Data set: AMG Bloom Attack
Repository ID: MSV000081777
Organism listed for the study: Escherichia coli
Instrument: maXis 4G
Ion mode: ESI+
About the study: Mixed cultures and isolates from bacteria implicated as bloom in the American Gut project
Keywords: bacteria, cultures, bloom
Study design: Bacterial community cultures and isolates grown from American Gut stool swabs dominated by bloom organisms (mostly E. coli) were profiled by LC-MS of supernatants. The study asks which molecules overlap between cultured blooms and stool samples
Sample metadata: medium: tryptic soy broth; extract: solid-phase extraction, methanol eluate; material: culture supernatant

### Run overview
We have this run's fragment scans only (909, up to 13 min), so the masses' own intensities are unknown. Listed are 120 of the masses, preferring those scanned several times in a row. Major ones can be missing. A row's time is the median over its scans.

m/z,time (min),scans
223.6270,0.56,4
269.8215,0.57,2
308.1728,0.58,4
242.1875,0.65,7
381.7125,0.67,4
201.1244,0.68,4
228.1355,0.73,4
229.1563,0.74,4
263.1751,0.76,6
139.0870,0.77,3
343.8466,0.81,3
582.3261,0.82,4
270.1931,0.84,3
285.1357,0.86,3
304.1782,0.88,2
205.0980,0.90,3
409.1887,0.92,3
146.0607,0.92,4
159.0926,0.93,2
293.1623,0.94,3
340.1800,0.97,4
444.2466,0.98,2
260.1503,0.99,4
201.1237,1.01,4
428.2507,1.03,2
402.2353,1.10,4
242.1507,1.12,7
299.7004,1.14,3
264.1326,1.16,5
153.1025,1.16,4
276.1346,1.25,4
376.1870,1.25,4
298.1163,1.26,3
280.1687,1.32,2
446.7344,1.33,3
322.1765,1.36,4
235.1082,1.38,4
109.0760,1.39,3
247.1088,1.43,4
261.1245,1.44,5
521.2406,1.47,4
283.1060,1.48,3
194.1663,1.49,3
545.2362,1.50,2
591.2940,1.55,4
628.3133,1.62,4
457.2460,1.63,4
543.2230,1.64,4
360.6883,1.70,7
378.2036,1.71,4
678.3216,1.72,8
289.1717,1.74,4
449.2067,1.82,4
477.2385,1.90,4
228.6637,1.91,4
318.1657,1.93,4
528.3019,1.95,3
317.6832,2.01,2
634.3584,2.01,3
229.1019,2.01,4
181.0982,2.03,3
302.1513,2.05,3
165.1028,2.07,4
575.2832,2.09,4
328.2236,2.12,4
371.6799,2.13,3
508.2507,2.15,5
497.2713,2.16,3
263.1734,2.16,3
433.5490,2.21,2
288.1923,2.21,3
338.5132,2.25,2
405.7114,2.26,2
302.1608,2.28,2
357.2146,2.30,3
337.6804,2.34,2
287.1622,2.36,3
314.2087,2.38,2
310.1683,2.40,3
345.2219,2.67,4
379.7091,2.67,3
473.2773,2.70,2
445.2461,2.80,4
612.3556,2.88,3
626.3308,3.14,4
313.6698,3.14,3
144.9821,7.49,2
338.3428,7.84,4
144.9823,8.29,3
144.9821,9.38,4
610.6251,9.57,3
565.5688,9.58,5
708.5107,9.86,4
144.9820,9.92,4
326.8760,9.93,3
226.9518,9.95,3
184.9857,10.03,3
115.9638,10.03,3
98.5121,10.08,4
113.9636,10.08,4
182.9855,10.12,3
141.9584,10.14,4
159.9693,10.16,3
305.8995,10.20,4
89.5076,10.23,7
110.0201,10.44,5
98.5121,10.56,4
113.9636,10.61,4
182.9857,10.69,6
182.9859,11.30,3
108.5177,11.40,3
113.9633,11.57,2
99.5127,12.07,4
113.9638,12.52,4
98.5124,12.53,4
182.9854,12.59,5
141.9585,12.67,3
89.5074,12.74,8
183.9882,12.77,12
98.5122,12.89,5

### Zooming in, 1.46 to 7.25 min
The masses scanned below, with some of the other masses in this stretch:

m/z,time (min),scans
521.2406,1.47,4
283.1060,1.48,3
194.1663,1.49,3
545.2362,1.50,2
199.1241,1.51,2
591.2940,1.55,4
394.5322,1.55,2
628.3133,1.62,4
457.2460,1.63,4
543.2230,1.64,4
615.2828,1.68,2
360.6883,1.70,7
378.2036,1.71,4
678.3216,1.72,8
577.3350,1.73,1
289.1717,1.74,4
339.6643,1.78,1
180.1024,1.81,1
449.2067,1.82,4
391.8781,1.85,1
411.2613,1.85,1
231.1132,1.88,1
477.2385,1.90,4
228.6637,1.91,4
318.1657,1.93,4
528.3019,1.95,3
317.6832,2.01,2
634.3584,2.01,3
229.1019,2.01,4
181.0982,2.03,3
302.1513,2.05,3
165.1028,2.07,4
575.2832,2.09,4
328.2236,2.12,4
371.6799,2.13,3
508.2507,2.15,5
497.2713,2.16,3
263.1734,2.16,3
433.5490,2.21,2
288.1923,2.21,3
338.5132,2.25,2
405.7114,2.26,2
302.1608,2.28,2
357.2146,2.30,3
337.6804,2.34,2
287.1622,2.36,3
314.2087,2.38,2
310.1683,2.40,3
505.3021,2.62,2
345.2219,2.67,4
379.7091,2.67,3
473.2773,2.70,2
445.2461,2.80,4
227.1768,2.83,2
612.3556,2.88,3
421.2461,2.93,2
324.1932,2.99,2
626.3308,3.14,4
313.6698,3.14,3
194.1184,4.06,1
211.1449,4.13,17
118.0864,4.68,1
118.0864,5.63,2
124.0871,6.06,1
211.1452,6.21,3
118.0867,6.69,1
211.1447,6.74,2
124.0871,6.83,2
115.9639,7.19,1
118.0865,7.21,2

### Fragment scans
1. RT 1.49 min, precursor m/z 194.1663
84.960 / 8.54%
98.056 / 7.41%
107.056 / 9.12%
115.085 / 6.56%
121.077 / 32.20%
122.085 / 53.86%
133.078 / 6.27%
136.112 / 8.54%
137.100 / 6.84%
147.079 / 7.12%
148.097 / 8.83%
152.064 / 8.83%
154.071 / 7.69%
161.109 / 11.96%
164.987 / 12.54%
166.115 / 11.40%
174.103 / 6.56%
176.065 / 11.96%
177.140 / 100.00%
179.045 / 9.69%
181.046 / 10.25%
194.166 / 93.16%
Ion formula probably C11H20N3+. Confidence 0.54.
Peak formulas, by exact mass: 121.077 C7H9N2+ loss of C4H11N | 136.112 C9H14N+ loss of C2H6N2 | 177.140 C11H17N2+ loss of NH3 | 194.166 C11H20N3+ (precursor)

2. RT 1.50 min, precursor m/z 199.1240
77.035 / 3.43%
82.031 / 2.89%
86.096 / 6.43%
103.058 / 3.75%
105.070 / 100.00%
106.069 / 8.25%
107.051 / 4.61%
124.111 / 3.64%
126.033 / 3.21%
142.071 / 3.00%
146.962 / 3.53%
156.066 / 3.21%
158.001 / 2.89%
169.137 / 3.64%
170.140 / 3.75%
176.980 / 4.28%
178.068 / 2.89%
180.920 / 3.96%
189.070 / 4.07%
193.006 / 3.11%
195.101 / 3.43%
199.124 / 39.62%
Ion C13H15N2+, likely [M+H]+ of C13H14N2; structure open. Confidence 0.78.
Peak formulas, by exact mass: 105.070 C8H9+ loss of C5H6N2 | 199.124 C13H15N2+ (precursor)
Chance of each structure: 1-[(3-methylphenyl)methyl]pyridin-1-ium-2-amine, Cc1cccc(C[n+]2ccccc2N)c1 as [M]+ (0.13) | 1-[(3-methylphenyl)methyl]pyridin-4-imine, Cc1cccc(Cn2ccc(=N)cc2)c1 as [M+H]+ (0.11) | 1-[(2-methylphenyl)methyl]pyridin-4-imine, Cc1ccccc1Cn1ccc(=N)cc1 as [M+H]+ (0.09) | other (0.67)

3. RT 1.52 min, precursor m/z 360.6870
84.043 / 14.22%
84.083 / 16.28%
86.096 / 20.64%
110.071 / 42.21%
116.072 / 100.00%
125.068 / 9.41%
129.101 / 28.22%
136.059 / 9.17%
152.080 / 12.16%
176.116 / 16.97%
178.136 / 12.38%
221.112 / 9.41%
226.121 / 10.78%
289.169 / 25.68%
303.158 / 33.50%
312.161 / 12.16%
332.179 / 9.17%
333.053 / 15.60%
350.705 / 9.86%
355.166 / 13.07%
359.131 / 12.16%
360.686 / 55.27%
Small ions: 116.072 C5H10NO2+, 86.096 C5H12N+. Often a marker: 86.096 (leucine or isoleucine immonium); isomers are possible.

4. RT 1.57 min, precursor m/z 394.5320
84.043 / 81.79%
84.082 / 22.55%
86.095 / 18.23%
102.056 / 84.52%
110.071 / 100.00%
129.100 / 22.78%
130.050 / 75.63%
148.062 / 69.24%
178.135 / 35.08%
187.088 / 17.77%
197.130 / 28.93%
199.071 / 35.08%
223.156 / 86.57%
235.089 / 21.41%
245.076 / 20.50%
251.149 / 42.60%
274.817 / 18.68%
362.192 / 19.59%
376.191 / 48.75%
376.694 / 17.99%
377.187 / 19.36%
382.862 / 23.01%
Small ions: 86.095 C5H12N+, 84.082 C5H10N+. Often a marker: 86.095 (leucine or isoleucine immonium), 84.082 (lysine or pipecolate immonium); isomers are possible.

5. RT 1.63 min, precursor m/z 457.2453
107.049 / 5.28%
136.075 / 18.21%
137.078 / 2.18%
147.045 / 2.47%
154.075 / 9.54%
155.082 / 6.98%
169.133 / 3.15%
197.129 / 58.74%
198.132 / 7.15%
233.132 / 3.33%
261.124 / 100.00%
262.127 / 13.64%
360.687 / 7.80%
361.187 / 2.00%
Tentatively Mabetailiamide, CC(C)C1NC(=O)C2CCCN2C(=O)C(Cc2ccc(O)cc2)NC(=O)C2CCCN2C1=O or a related isomer (C24H32N4O5, [M+H]+). Confidence 0.59.
Peak formulas, by exact mass: 107.049 C7H7O+ | 136.075 C8H10NO+ | 155.082 C7H11N2O2+ | 197.129 C10H17N2O2+

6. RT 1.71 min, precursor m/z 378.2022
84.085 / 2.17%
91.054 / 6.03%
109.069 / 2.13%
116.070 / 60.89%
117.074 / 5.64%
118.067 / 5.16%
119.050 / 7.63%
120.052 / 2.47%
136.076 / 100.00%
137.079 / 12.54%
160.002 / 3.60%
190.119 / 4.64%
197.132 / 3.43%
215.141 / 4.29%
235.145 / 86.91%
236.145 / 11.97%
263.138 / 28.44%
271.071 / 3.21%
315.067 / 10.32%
Ion C19H28N3O5+, likely [M+H]+ of C19H27N3O5; structure open. Confidence 0.94.
Peak formulas, by exact mass: 91.054 C7H7+ | 116.070 C5H10NO2+ | 119.050 C8H7O+ | 136.076 C8H10NO+ | 190.119 C7H16N3O3+ | 235.145 C13H19N2O2+ | 263.138 C14H19N2O3+
Chance of each structure for C19H27N3O5 [M+H]+: Val-Tyr-Pro, CC(C)C(N)C(=O)NC(Cc1ccc(O)cc1)C(=O)N1CCCC1C(=O)O (0.27) | Tyr-Val-Pro, CC(C)C(NC(=O)C(N)Cc1ccc(O)cc1)C(=O)N1CCCC1C(=O)O (0.20) | other (0.53)

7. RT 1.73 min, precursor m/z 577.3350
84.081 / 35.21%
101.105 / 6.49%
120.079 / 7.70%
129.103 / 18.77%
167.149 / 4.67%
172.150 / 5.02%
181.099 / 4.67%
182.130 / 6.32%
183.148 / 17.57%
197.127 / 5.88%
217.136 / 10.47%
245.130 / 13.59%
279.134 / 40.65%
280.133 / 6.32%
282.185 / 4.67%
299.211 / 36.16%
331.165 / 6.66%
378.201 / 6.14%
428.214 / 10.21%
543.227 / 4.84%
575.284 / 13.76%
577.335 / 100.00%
Ion C28H45N6O7+, likely [M+H]+ of C28H44N6O7; structure open. Confidence 0.77.
Peak formulas, by exact mass: 84.081 C5H10N+ | 120.079 C8H10N+ | 129.103 C6H13N2O+ | 183.148 C10H19N2O+ | 197.127 C10H17N2O2+ | 280.133 C18H18NO2+ | 282.185 C19H24NO+ | 299.211 C19H27N2O+ | 331.165 C18H23N2O4+ | 577.335 C28H45N6O7+ (precursor)

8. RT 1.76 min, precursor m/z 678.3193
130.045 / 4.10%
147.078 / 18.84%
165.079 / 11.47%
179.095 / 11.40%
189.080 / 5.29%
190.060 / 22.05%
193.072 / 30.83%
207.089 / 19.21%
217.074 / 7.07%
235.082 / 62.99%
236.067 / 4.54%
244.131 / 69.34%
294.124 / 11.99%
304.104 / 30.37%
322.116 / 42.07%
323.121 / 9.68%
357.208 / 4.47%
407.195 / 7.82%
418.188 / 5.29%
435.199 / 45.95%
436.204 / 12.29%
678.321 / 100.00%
Ion formula probably C29H44N9O10+. Confidence 0.84.
Peak formulas, by exact mass: 147.078 C5H11N2O3+ | 207.089 C14H11N2+ | 217.074 C15H9N2+ | 678.321 C29H44N9O10+ (precursor)

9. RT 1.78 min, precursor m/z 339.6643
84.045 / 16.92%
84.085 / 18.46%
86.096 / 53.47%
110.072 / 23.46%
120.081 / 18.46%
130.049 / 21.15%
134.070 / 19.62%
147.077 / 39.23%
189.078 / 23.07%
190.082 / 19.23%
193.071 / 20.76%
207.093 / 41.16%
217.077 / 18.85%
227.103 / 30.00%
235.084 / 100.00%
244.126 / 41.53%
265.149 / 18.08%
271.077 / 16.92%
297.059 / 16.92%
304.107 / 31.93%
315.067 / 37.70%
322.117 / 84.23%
Small ions: 120.081 C8H10N+, 86.096 C5H12N+, 84.045 C4H6NO+. Often a marker: 120.081 (phenylalanine immonium), 86.096 (leucine or isoleucine immonium), 84.045 (glutamate or glutamine fragment); isomers are possible.

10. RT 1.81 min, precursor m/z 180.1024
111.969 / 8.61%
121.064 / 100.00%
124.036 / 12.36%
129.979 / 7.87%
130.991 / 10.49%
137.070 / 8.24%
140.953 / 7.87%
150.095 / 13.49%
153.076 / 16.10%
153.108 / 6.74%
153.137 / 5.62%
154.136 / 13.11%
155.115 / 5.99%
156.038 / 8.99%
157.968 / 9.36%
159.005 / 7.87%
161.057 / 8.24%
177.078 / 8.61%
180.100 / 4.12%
Ion formula probably C10H14NO2+. Confidence 0.68.
Peak formulas, by exact mass: 121.064 C8H9O+ loss of C2H5NO | 180.100 C10H14NO2+ (precursor)

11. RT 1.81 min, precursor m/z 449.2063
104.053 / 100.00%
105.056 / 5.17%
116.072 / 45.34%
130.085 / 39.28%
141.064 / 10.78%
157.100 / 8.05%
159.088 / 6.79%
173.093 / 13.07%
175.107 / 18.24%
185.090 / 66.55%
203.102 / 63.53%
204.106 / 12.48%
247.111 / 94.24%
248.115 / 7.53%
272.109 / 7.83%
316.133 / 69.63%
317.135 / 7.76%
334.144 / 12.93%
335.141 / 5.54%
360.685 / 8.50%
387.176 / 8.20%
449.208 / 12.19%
Likely CSCCC(NC(=O)C(NC(=O)C(N)C(C)O)C(C)O)C(=O)N1CCCC1C(=O)O or a close isomer (C18H32N4O7S, [M+H]+). Confidence 0.78. Class: Carboxylic acids and derivatives.
Peak formulas, by exact mass: 104.053 C4H10NS+ | 116.072 C5H10NO2+ | 130.085 C6H12NO2+ | 141.064 C6H9N2O2+ | 157.100 C12H13+ | 159.088 C5H11N4O2+ | 173.093 C7H13N2O3+ | 175.107 C7H15N2O3+ | 185.090 C8H13N2O3+ | 203.102 C8H15N2O4+ | 247.111 C10H19N2O3S+ | 272.109 C16H18NOS+ | 316.133 C13H22N3O4S+ | 334.144 C13H24N3O5S+ | 449.208 C18H33N4O7S+ (precursor)

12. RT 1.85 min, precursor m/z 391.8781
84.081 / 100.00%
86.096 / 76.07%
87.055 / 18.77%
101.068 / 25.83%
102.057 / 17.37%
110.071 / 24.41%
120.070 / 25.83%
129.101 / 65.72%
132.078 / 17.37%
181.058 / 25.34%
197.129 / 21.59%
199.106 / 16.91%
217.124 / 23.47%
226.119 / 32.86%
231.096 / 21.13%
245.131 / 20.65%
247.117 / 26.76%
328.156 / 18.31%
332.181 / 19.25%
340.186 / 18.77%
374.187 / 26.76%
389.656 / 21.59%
Small ions: 87.055 C3H7N2O+, 86.096 C5H12N+, 84.081 C5H10N+. Often a marker: 86.096 (leucine or isoleucine immonium), 84.081 (lysine or pipecolate immonium); isomers are possible.

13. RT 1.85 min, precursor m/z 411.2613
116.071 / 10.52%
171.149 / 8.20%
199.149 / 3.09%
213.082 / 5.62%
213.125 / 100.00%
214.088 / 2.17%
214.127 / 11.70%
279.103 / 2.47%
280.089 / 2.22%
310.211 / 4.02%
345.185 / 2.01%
Likely CC(C)C(N)C(=O)NC(C(=O)N1CCCC1C(=O)N1CCCC1C(=O)O)C(C)C or a close isomer (C20H34N4O5, [M+H]+). Confidence 0.75. Class: Polypeptides.
Peak formulas, by exact mass: 116.071 C5H10NO2+ | 171.149 C9H19N2O+ | 310.211 C16H28N3O3+

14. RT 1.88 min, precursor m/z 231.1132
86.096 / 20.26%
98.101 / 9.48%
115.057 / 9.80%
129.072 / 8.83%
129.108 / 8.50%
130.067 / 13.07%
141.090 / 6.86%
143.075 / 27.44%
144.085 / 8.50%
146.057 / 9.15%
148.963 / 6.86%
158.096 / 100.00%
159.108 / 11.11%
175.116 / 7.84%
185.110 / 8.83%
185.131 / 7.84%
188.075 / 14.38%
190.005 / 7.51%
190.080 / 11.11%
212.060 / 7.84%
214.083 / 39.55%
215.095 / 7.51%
Ion C13H15N2O2+, likely [M+H]+ of C13H14N2O2; structure open.

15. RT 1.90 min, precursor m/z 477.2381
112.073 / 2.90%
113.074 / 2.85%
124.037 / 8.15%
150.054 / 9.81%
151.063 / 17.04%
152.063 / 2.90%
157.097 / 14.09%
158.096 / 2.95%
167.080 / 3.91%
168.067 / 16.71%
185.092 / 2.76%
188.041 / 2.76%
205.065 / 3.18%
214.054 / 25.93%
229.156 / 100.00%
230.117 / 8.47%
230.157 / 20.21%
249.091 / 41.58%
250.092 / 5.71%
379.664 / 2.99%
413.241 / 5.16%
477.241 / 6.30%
Ion C20H37N4O7S+, likely [M+H]+ of C20H36N4O7S; structure open. Confidence 0.90. Class: Polypeptides.
Peak formulas, by exact mass: 150.054 C8H8NO2+ | 157.097 C7H13N2O2+ | 214.054 C9H12NO3S+ | 229.156 C11H21N2O3+ | 230.117 C14H16NO2+ | 477.241 C20H37N4O7S+ (precursor)
Chance of each structure for C20H36N4O7S [M+H]+: CCC(C)C(NC(=O)C1CCCN1C(=O)C(CCS(C)=O)NC(=O)C(N)C(C)O)C(=O)O (in silico) (0.08) | CC(C)CC(NC(=O)C1CCCN1C(=O)C(CCS(C)=O)NC(=O)C(N)C(C)O)C(=O)O (in silico) (0.03) | other (0.89)

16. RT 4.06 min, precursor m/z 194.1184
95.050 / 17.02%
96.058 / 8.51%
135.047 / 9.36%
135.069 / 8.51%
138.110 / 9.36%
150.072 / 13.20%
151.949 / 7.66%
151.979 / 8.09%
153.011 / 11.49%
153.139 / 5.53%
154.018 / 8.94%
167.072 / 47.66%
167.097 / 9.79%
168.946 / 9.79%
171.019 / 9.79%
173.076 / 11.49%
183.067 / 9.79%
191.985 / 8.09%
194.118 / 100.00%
Ion formula probably C11H16NO2+. A better scan would help confirm this.

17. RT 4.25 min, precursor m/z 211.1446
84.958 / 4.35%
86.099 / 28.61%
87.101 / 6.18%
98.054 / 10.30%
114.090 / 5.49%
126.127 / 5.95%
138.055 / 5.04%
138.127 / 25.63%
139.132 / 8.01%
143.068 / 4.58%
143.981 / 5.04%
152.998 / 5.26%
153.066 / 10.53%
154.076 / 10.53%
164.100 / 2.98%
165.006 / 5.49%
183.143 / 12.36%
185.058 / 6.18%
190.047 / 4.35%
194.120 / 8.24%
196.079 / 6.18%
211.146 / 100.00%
Ion formula probably C11H19N2O2+.

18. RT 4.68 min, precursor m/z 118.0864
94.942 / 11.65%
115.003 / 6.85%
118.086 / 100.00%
Ion formula probably C5H12NO2+. A better scan would help confirm this.

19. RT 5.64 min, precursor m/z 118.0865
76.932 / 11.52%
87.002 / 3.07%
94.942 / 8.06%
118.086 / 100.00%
Ion formula probably C5H12NO2+.

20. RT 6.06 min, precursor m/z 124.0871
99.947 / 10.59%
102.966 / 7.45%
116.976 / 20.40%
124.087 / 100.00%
Ion formula probably C6H10N3+. A better scan would help confirm this.

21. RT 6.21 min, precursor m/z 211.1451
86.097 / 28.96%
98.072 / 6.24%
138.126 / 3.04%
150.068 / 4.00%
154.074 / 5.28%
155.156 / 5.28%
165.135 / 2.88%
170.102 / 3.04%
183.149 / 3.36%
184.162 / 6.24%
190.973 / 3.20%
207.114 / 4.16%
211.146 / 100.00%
Ion C11H19N2O2+, likely [M+H]+ of C11H18N2O2; structure open. Confidence 0.82.
Peak formulas, by exact mass: 86.097 C5H12N+ | 183.149 C10H19N2O+ loss of CO | 211.146 C11H19N2O2+ (precursor)
Chance of each structure for C11H18N2O2 [M+H]+: Cyclo(proline-leucine), CC(C)CC1NC(=O)C2CCCN2C1=O (0.11) | CCCCC1NC(=O)C2CCCN2C1=O (0.03) | other (0.86)

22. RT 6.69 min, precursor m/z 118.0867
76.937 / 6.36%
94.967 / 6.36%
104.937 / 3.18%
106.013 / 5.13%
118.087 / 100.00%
Ion formula probably C5H12NO2+. A better scan would help confirm this.

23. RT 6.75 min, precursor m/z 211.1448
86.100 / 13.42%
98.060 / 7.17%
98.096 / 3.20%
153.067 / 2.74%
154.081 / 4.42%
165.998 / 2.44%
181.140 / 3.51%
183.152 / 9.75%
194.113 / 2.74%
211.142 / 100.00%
Ion C11H19N2O2+, likely [M+H]+ of C11H18N2O2; structure open.

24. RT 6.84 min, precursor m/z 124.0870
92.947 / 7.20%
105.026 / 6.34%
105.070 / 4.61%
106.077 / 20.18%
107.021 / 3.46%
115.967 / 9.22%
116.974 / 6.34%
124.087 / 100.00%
Ion formula C6H10N3+; adduct and structure open. A better scan would help confirm this.

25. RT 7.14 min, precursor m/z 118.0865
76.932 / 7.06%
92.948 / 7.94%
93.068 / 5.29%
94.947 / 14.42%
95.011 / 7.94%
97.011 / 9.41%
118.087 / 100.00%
Ion formula probably C5H12NO2+.

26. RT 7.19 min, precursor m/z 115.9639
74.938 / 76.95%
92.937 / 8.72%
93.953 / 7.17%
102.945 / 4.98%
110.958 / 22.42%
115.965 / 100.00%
Likely inorganic or metal-containing ion. A better scan would help confirm this. Confidence 0.78.

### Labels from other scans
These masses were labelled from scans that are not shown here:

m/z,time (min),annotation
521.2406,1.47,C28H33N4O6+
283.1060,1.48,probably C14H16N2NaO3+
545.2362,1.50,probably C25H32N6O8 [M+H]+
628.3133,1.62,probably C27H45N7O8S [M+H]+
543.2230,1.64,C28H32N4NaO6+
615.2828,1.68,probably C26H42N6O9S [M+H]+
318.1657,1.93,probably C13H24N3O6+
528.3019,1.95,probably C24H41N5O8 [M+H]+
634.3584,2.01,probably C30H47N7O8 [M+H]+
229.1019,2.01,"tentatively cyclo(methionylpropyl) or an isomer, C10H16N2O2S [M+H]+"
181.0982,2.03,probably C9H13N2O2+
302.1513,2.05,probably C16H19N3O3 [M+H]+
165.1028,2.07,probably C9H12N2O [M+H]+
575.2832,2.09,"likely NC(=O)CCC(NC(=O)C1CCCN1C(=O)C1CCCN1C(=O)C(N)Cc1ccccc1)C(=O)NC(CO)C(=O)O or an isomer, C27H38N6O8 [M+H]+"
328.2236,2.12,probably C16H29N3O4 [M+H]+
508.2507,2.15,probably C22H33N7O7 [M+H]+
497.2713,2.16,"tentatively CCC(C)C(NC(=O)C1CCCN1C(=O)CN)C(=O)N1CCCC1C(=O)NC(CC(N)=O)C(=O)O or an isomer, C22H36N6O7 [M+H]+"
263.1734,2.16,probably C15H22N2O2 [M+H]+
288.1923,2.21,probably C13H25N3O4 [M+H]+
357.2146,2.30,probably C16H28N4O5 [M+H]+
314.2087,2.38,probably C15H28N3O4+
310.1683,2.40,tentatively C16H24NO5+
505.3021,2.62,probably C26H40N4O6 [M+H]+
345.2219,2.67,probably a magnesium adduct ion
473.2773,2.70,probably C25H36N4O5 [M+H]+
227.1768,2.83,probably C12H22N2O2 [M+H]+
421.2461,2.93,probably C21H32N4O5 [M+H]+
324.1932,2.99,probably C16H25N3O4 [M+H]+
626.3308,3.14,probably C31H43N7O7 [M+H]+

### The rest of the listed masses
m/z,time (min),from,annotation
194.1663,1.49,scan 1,tentatively C11H20N3+
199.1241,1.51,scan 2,probably C13H14N2 [M+H]+
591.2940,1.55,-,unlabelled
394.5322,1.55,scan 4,unlabelled
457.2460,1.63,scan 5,"tentatively Mabetailiamide or an isomer, C24H32N4O5 [M+H]+"
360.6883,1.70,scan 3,unlabelled
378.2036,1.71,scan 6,probably C19H27N3O5 [M+H]+
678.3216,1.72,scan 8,tentatively C29H44N9O10+
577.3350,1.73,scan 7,probably C28H44N6O7 [M+H]+
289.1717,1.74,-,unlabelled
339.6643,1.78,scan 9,unlabelled
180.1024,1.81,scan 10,tentatively C10H14NO2+
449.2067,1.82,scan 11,"likely CSCCC(NC(=O)C(NC(=O)C(N)C(C)O)C(C)O)C(=O)N1CCCC1C(=O)O or an isomer, C18H32N4O7S [M+H]+"
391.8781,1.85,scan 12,unlabelled
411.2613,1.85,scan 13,"likely CC(C)C(N)C(=O)NC(C(=O)N1CCCC1C(=O)N1CCCC1C(=O)O)C(C)C or an isomer, C20H34N4O5 [M+H]+"
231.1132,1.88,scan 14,probably C13H14N2O2 [M+H]+
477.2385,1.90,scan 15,probably C20H36N4O7S [M+H]+
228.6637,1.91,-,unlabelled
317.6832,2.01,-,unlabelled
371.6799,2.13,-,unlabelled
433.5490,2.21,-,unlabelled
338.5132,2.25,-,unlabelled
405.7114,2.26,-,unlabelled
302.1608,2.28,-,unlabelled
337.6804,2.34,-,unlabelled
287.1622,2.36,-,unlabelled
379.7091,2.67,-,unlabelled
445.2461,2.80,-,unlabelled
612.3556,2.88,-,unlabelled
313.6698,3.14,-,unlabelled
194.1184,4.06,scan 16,tentatively C11H16NO2+
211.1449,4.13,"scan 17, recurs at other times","tentatively C11H19N2O2+ (perhaps background, or a peak's tail)"
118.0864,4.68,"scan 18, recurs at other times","tentatively C5H12NO2+ (perhaps background, or a peak's tail)"
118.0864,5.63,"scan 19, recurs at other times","tentatively C5H12NO2+ (perhaps background, or a peak's tail)"
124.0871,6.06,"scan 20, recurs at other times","tentatively C6H10N3+ (perhaps background, or a peak's tail)"
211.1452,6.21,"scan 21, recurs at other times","probably C11H18N2O2 [M+H]+ (perhaps background, or a peak's tail)"
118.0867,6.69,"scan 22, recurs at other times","tentatively C5H12NO2+ (perhaps background, or a peak's tail)"
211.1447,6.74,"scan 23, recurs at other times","probably C11H18N2O2 [M+H]+ (perhaps background, or a peak's tail)"
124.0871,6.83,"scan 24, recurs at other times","probably C6H10N3+ (perhaps background, or a peak's tail)"
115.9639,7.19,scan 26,probably an inorganic or metal-containing ion
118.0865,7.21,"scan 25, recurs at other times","tentatively C5H12NO2+ (perhaps background, or a peak's tail)"